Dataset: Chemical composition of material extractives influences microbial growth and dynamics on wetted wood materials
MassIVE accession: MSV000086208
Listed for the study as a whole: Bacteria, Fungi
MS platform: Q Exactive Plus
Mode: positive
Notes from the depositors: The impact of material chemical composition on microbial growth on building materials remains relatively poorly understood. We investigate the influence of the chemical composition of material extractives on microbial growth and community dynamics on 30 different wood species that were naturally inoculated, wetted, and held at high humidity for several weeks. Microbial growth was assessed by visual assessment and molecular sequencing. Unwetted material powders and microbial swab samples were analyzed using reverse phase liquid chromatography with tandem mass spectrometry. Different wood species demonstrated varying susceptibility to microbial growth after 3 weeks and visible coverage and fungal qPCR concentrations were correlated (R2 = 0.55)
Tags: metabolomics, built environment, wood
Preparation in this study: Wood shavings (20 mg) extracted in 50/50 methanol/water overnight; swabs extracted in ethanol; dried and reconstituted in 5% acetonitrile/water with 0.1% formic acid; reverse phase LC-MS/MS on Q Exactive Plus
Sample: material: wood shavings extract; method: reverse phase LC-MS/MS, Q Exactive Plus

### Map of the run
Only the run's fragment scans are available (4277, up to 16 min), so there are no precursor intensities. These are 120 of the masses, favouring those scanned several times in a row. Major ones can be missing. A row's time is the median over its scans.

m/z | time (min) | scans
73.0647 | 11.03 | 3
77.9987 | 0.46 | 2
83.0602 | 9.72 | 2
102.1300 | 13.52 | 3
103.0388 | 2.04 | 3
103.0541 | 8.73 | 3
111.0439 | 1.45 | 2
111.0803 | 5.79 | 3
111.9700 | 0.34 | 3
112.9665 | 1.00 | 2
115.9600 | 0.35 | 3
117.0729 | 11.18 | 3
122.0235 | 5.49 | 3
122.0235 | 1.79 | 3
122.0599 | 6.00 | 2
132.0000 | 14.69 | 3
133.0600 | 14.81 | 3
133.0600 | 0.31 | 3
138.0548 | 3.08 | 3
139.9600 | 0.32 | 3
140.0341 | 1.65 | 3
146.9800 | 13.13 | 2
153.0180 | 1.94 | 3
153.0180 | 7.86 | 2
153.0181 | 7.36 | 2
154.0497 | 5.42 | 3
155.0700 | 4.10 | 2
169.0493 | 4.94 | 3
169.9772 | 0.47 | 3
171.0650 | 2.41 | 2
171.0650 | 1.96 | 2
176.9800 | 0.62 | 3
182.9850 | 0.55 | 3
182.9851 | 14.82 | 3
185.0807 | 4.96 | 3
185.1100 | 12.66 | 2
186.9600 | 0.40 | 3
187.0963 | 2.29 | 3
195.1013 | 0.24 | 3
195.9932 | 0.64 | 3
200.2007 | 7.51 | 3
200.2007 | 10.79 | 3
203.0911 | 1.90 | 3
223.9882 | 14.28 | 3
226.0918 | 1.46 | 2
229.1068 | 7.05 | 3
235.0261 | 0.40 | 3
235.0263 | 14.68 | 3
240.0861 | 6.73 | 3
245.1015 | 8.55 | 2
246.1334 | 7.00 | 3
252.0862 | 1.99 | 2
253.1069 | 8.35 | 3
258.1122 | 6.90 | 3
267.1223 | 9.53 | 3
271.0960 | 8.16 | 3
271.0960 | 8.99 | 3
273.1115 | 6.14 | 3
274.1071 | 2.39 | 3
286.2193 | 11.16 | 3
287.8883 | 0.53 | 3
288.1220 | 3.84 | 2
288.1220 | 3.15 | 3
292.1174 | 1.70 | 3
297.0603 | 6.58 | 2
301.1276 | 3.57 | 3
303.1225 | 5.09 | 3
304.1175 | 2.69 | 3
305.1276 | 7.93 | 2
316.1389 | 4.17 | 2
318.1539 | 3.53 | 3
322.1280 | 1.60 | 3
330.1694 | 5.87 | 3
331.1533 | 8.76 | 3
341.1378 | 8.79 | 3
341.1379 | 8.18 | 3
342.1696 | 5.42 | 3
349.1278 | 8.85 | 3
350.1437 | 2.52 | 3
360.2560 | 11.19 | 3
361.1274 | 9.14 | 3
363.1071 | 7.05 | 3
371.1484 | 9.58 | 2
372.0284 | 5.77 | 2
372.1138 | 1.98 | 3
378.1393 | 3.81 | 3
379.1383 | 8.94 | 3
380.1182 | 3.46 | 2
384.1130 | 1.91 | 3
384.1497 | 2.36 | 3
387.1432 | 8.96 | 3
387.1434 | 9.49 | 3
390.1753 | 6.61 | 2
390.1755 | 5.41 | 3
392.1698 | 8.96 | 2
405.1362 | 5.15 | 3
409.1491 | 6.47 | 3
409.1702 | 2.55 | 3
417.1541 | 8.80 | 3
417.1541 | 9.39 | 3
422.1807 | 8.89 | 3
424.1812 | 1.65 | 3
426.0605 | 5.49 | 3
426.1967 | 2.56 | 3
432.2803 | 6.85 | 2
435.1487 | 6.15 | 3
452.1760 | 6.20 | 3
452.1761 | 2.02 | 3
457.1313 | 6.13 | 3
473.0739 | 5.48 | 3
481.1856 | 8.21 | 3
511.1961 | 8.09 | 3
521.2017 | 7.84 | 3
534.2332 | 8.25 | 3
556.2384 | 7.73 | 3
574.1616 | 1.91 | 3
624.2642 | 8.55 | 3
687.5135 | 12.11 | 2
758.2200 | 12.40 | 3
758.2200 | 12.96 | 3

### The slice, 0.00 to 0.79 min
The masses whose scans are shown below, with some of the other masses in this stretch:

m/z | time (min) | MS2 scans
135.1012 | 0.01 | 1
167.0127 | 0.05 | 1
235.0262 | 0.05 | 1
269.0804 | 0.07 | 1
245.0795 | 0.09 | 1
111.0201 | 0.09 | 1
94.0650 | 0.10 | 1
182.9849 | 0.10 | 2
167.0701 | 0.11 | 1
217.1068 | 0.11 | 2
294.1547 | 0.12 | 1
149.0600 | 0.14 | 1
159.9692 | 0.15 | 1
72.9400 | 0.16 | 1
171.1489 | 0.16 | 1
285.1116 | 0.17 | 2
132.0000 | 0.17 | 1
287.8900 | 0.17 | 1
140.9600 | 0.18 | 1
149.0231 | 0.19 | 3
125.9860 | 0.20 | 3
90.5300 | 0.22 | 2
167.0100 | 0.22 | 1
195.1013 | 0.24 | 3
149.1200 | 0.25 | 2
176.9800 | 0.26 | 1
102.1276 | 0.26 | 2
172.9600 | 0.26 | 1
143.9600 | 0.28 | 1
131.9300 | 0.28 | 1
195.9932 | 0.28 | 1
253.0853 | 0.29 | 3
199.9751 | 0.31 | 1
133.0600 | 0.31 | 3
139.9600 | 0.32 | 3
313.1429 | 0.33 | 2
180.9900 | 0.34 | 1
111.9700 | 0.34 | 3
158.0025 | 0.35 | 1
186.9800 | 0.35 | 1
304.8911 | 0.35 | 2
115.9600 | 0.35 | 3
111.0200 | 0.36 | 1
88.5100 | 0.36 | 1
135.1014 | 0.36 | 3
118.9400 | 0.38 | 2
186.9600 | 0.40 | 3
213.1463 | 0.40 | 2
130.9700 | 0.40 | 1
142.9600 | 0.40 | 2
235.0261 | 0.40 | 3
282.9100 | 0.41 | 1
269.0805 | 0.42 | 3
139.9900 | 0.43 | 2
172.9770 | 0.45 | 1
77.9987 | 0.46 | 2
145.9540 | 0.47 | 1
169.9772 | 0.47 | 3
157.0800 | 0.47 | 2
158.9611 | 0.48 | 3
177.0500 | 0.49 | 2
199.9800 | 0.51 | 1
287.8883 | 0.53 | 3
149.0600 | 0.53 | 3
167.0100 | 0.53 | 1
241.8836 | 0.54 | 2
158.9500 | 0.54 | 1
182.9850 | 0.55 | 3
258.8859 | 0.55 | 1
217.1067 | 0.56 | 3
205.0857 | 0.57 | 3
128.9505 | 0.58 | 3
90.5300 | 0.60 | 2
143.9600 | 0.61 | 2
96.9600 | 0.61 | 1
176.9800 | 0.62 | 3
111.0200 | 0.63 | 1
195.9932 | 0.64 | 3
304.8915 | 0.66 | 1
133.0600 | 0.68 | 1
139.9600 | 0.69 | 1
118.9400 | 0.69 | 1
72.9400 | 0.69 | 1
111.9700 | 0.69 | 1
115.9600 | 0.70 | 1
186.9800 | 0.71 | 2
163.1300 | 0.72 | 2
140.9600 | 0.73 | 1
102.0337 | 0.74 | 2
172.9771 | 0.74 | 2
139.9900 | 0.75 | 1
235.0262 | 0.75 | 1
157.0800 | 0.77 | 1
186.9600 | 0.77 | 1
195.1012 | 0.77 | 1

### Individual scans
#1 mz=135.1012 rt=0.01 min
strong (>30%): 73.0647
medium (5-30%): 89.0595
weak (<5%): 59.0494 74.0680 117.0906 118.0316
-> Composition C6H15O3+; not identified further. Confidence 1.00. Likely class: Organooxygen compounds.
Peaks:
- 73.0647 C4H9O+
- 89.0595 C4H9O2+

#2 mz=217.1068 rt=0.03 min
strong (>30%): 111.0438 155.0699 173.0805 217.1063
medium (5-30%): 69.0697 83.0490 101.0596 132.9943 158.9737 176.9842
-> Composition C10H17O5+; not identified further. Confidence 0.99.
Peaks:
- 69.0697 C5H9+
- 83.0490 C5H7O+
- 101.0596 C5H9O2+
- 111.0438 C6H7O2+
- 155.0699 C8H11O3+
- 173.0805 C8H13O4+
- 217.1063 C10H17O5+ (precursor)

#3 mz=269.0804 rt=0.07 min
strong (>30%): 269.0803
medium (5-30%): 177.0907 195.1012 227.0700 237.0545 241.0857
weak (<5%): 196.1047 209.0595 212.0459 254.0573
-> Composition C16H13O4+; not identified further. Confidence 1.00.
Peaks:
- 209.0595 C14H9O2+
- 212.0459 C13H8O3+•
- 227.0700 C14H11O3+
- 237.0545 C15H9O3+
- 241.0857 C15H13O3+
- 254.0573 C15H10O4+•
- 269.0803 C16H13O4+ (precursor)

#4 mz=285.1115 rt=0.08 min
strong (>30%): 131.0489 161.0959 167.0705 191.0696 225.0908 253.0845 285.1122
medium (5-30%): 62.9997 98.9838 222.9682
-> Composition C17H17O4+; not identified further. Confidence 1.00.
Peaks:
- 131.0489 C9H7O+
- 161.0959 C11H13O+
- 167.0705 C9H11O3+
- 191.0696 C11H11O3+
- 225.0908 C15H13O2+
- 285.1122 C17H17O4+ (precursor)

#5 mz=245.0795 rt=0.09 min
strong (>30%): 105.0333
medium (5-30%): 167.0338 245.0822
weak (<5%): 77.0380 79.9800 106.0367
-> Composition C14H13O4+; not identified further. Confidence 1.00.
Peaks:
- 105.0333 C7H5O+
- 167.0338 C8H7O4+
- 245.0822 C14H13O4+ (precursor)

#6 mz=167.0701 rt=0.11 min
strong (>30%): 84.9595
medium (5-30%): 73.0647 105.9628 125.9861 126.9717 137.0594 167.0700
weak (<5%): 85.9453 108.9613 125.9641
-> Likely formula C9H10O3 ([M+H]+, ion C9H11O3+). Much of the strong signal is not assigned to this ion.

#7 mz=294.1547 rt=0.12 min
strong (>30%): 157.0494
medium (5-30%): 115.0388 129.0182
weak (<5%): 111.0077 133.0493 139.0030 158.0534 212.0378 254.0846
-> [M+NH4]+ of C12H20O7, probably Triethyl citrate, CCOC(=O)CC(O)(CC(=O)OCC)C(=O)OCC. Confidence 0.87. Likely class: Carboxylic acids and derivatives.
Structure candidates for C12H20O7 [M+NH4]+, most likely first:
- Triethyl citrate, CCOC(=O)CC(O)(CC(=O)OCC)C(=O)OCC, p=0.87
- something else, p=0.13
Peaks:
- 115.0388 C5H7O3+
- 129.0182 C5H5O4+
- 157.0494 C7H9O4+

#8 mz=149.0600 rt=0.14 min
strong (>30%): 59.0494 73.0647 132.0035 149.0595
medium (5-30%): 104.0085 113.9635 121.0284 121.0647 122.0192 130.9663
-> Composition C9H9O2+; not identified further.

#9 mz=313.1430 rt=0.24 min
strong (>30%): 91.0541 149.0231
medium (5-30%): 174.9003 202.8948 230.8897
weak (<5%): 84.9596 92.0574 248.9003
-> [M+H]+ of C19H20O4: Benzyl butyl phthalate, CCCCOC(=O)c1ccccc1C(=O)OCc1ccccc1, or an isomer much like it. Confidence 0.98. Likely class: Benzene and substituted derivatives.
Structure candidates for C19H20O4 [M+H]+, most likely first:
- Benzyl butyl phthalate, CCCCOC(=O)c1ccccc1C(=O)OCc1ccccc1, p=0.47
- something else, p=0.53
Peaks:
- 91.0541 C7H7+
- 149.0231 C8H5O3+

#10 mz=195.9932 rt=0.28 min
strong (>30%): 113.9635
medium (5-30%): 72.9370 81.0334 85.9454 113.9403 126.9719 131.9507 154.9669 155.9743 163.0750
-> Reads as inorganic or metal-containing ion. Confidence 0.80.

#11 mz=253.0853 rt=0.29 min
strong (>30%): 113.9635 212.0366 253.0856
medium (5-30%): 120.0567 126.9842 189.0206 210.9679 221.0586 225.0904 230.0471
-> Best ion formula, uncertain: C16H13O3+. This spectrum alone may not be enough to confirm it. Much of the strong signal is not assigned to this ion.

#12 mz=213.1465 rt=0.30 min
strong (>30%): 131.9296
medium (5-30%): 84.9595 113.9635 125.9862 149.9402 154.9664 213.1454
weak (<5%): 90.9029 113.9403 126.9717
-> Reads as inorganic or metal-containing ion. Confidence 0.80.

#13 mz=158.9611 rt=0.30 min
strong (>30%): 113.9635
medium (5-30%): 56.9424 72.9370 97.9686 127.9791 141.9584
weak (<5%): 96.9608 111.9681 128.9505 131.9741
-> Reads as inorganic or metal-containing ion. Confidence 0.80.

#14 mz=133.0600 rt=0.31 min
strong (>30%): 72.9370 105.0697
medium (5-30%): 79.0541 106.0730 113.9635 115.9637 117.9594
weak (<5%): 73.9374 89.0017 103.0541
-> No confident formula. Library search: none.

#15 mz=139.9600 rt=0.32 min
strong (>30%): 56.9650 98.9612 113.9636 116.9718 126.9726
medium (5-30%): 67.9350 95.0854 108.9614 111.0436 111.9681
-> Reads as inorganic or metal-containing ion. Confidence 0.80.

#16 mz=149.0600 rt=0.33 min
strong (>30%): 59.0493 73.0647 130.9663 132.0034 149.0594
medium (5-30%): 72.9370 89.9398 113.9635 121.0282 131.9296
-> Composition C9H9O2+; not identified further.

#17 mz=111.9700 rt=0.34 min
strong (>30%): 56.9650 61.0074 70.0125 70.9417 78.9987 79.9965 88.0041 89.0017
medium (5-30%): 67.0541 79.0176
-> No confident formula. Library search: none.

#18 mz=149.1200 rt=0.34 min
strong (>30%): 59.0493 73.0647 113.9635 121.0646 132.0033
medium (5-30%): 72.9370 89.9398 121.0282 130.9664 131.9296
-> No confident formula. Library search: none.

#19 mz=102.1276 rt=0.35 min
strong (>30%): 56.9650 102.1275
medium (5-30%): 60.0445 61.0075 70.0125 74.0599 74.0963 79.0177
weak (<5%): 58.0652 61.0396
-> Composition C6H16N+; not identified further.

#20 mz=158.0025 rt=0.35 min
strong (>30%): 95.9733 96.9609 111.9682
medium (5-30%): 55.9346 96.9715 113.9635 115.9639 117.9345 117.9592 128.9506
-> Reads as inorganic or metal-containing ion. Confidence 0.80.

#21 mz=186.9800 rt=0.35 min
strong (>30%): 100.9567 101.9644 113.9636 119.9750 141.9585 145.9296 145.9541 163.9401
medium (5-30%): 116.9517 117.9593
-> Reads as inorganic or metal-containing ion. Confidence 0.80.

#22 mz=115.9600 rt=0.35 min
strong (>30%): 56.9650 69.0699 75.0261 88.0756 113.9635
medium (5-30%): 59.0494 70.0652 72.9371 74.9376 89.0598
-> No confident formula. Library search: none.

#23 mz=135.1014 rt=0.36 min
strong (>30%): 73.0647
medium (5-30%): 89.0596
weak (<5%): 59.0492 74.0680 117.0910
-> Composition C6H15O3+; not identified further. Confidence 1.00. Likely class: Organooxygen compounds.
Peaks:
- 73.0647 C4H9O+
- 89.0596 C4H9O2+

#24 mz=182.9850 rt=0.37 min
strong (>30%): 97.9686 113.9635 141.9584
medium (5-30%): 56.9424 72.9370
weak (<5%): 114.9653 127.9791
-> Reads as inorganic or metal-containing ion. Confidence 0.80.

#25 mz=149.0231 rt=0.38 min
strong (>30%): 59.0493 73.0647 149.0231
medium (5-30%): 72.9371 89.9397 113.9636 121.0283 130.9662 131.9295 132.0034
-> Best ion formula, uncertain: C8H5O3+. A better scan would help confirm this. Much of the strong signal is not assigned to this ion.

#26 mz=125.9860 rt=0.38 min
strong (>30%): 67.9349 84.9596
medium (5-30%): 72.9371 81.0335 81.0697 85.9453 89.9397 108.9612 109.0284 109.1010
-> No confident formula. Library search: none.

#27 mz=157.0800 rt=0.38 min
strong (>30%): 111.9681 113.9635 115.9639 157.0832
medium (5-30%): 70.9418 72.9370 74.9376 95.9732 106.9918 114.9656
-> No confident formula. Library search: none.

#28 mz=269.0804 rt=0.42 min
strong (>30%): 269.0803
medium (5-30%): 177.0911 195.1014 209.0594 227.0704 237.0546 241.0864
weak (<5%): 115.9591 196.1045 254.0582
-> Precursor loses CO to 241.0864, CH4O to 237.0546, C2H2O to 227.0704, C2H4O2 to 209.0594. No confident formula. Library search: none.

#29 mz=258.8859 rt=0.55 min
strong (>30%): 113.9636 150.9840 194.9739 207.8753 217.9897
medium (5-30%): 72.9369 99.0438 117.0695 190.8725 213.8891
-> Reads as inorganic or metal-containing ion. Confidence 0.80.

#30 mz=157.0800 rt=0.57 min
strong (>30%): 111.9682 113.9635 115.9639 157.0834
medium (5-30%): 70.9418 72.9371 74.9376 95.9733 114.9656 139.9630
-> No confident formula. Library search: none.

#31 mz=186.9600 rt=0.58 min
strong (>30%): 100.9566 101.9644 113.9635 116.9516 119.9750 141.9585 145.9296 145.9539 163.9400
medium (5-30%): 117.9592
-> Reads as inorganic or metal-containing ion. Confidence 0.80.

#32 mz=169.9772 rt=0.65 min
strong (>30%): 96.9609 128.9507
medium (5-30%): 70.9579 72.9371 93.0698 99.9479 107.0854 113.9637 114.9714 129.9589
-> Likely iron adduct ion: FeC4H6N2O2+. Confidence 0.97.

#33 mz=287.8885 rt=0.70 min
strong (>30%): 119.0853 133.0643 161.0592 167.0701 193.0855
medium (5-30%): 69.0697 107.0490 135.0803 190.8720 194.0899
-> Reads as inorganic or metal-containing ion. A better scan would help confirm this. Confidence 0.78.

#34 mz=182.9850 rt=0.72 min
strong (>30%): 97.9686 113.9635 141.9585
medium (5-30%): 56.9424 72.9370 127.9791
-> Reads as inorganic or metal-containing ion. Confidence 0.80.

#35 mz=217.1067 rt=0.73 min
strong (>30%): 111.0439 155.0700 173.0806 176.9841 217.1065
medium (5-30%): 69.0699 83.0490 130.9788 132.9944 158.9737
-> Tentatively Lactone G (AA-DEG), O=C1CCCCC(=O)OCCOCCO1 or a related isomer (C10H16O5, [M+H]+). Confidence 0.56.
Structure candidates, most likely first:
- Lactone G (AA-DEG), O=C1CCCCC(=O)OCCOCCO1 as [M+H]+, p=0.41
- bis(2-hydroxyethyl) hexanedioate, O=C(CCCCC(=O)OCCO)OCCO as [M+H-H2O]+, p=0.05
- something else, p=0.54
Peaks:
- 69.0699 C5H9+
- 83.0490 C5H7O+
- 111.0439 C6H7O2+
- 155.0700 C8H11O3+
- 173.0806 C8H13O4+
- 217.1065 C10H17O5+ (precursor)

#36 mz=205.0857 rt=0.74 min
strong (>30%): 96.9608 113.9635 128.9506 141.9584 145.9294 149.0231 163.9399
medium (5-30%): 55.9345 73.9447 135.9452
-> Tentatively Monobutyl phthalate, CCCCOC(=O)c1ccccc1C(=O)O (C12H14O4, [M+H-H2O]+). Much of the strong signal is not assigned to this ion.

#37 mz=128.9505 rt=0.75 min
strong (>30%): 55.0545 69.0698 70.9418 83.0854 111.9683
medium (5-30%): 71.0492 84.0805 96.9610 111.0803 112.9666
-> No confident formula. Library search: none.

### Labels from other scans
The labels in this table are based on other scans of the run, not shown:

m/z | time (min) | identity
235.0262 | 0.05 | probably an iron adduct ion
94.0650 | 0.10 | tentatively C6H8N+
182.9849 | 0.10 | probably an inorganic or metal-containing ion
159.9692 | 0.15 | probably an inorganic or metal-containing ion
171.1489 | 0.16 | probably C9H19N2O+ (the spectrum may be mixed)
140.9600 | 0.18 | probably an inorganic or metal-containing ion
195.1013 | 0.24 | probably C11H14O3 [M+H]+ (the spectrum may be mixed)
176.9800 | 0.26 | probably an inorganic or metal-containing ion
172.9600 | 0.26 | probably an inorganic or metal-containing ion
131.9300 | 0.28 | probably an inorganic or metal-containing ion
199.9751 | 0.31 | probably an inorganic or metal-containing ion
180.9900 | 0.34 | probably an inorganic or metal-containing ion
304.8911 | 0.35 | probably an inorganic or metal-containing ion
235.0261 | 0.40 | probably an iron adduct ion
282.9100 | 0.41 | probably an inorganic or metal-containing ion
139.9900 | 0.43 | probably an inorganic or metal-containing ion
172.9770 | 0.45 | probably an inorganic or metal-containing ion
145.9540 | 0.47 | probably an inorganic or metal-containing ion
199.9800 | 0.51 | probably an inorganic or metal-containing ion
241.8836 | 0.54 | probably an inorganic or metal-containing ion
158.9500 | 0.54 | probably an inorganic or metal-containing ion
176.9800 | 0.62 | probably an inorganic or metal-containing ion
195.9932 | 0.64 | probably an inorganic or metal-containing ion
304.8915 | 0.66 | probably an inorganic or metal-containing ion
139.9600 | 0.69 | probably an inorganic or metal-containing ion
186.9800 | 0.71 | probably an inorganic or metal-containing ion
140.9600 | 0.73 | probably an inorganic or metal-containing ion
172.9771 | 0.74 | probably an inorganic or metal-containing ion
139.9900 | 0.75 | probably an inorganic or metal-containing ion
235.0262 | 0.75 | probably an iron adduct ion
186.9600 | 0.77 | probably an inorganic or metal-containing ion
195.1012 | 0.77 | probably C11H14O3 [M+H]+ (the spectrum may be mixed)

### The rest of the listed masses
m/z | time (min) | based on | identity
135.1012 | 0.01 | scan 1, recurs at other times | C6H15O3+ (perhaps background, or a peak's tail)
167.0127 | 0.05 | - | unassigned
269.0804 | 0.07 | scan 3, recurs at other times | C16H13O4+ (perhaps background, or a peak's tail)
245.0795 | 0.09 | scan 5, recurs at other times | C14H13O4+ (perhaps background, or a peak's tail)
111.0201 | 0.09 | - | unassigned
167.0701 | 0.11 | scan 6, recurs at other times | probably C9H10O3 [M+H]+ (the spectrum may be mixed) (perhaps background, or a peak's tail)
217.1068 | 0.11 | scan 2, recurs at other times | C10H17O5+ (perhaps background, or a peak's tail)
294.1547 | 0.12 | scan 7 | likely Triethyl citrate, C12H20O7 [M+NH4]+, usually a lab contaminant
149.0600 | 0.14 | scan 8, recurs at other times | probably C9H9O2+ (perhaps background, or a peak's tail)
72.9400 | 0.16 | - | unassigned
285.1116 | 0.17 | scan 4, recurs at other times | C17H17O4+ (perhaps background, or a peak's tail)
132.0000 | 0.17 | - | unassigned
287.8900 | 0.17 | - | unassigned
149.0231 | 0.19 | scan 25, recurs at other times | tentatively C8H5O3+ (the spectrum may be mixed) (perhaps background, or a peak's tail)
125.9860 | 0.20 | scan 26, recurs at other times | unassigned (perhaps background, or a peak's tail)
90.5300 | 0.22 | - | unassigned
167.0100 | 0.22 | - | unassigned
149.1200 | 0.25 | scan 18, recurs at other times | unassigned (perhaps background, or a peak's tail)
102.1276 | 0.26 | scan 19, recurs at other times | probably C6H16N+ (perhaps background, or a peak's tail)
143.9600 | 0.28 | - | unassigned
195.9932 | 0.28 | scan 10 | probably an inorganic or metal-containing ion
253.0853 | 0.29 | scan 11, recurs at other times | tentatively C16H13O3+ (the spectrum may be mixed) (perhaps background, or a peak's tail)
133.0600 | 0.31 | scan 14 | unassigned
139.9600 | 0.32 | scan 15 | probably an inorganic or metal-containing ion
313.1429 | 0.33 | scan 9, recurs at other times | Benzyl butyl phthalate or an isomer, C19H20O4 [M+H]+, usually a lab contaminant (perhaps background, or a peak's tail)
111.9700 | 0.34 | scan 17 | unassigned
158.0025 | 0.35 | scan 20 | probably an inorganic or metal-containing ion
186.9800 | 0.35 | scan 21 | probably an inorganic or metal-containing ion
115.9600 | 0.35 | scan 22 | unassigned
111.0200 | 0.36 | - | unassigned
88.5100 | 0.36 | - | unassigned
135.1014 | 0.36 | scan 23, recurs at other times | C6H15O3+ (perhaps background, or a peak's tail)
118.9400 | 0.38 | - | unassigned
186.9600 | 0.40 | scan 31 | probably an inorganic or metal-containing ion
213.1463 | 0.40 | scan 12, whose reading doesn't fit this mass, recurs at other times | unassigned (perhaps background, or a peak's tail)
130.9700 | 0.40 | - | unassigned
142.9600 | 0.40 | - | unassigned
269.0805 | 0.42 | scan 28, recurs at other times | unassigned (perhaps background, or a peak's tail)
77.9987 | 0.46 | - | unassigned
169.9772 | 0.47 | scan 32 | probably an iron adduct ion
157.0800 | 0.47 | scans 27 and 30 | unassigned
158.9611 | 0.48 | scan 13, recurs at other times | probably an inorganic or metal-containing ion (perhaps background, or a peak's tail)
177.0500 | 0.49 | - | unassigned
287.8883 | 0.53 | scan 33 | probably an inorganic or metal-containing ion
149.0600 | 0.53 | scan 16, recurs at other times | probably C9H9O2+ (perhaps background, or a peak's tail)
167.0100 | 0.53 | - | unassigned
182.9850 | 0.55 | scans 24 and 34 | probably an inorganic or metal-containing ion
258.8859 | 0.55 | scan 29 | probably an inorganic or metal-containing ion
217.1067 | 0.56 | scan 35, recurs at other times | tentatively Lactone G (AA-DEG) or an isomer, C10H16O5 [M+H]+, usually a lab contaminant (perhaps background, or a peak's tail)
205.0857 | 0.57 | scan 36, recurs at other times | tentatively Monobutyl phthalate, C12H14O4 [M+H-H2O]+ (the spectrum may be mixed), usually a lab contaminant (perhaps background, or a peak's tail)
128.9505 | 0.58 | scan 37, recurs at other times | unassigned (perhaps background, or a peak's tail)
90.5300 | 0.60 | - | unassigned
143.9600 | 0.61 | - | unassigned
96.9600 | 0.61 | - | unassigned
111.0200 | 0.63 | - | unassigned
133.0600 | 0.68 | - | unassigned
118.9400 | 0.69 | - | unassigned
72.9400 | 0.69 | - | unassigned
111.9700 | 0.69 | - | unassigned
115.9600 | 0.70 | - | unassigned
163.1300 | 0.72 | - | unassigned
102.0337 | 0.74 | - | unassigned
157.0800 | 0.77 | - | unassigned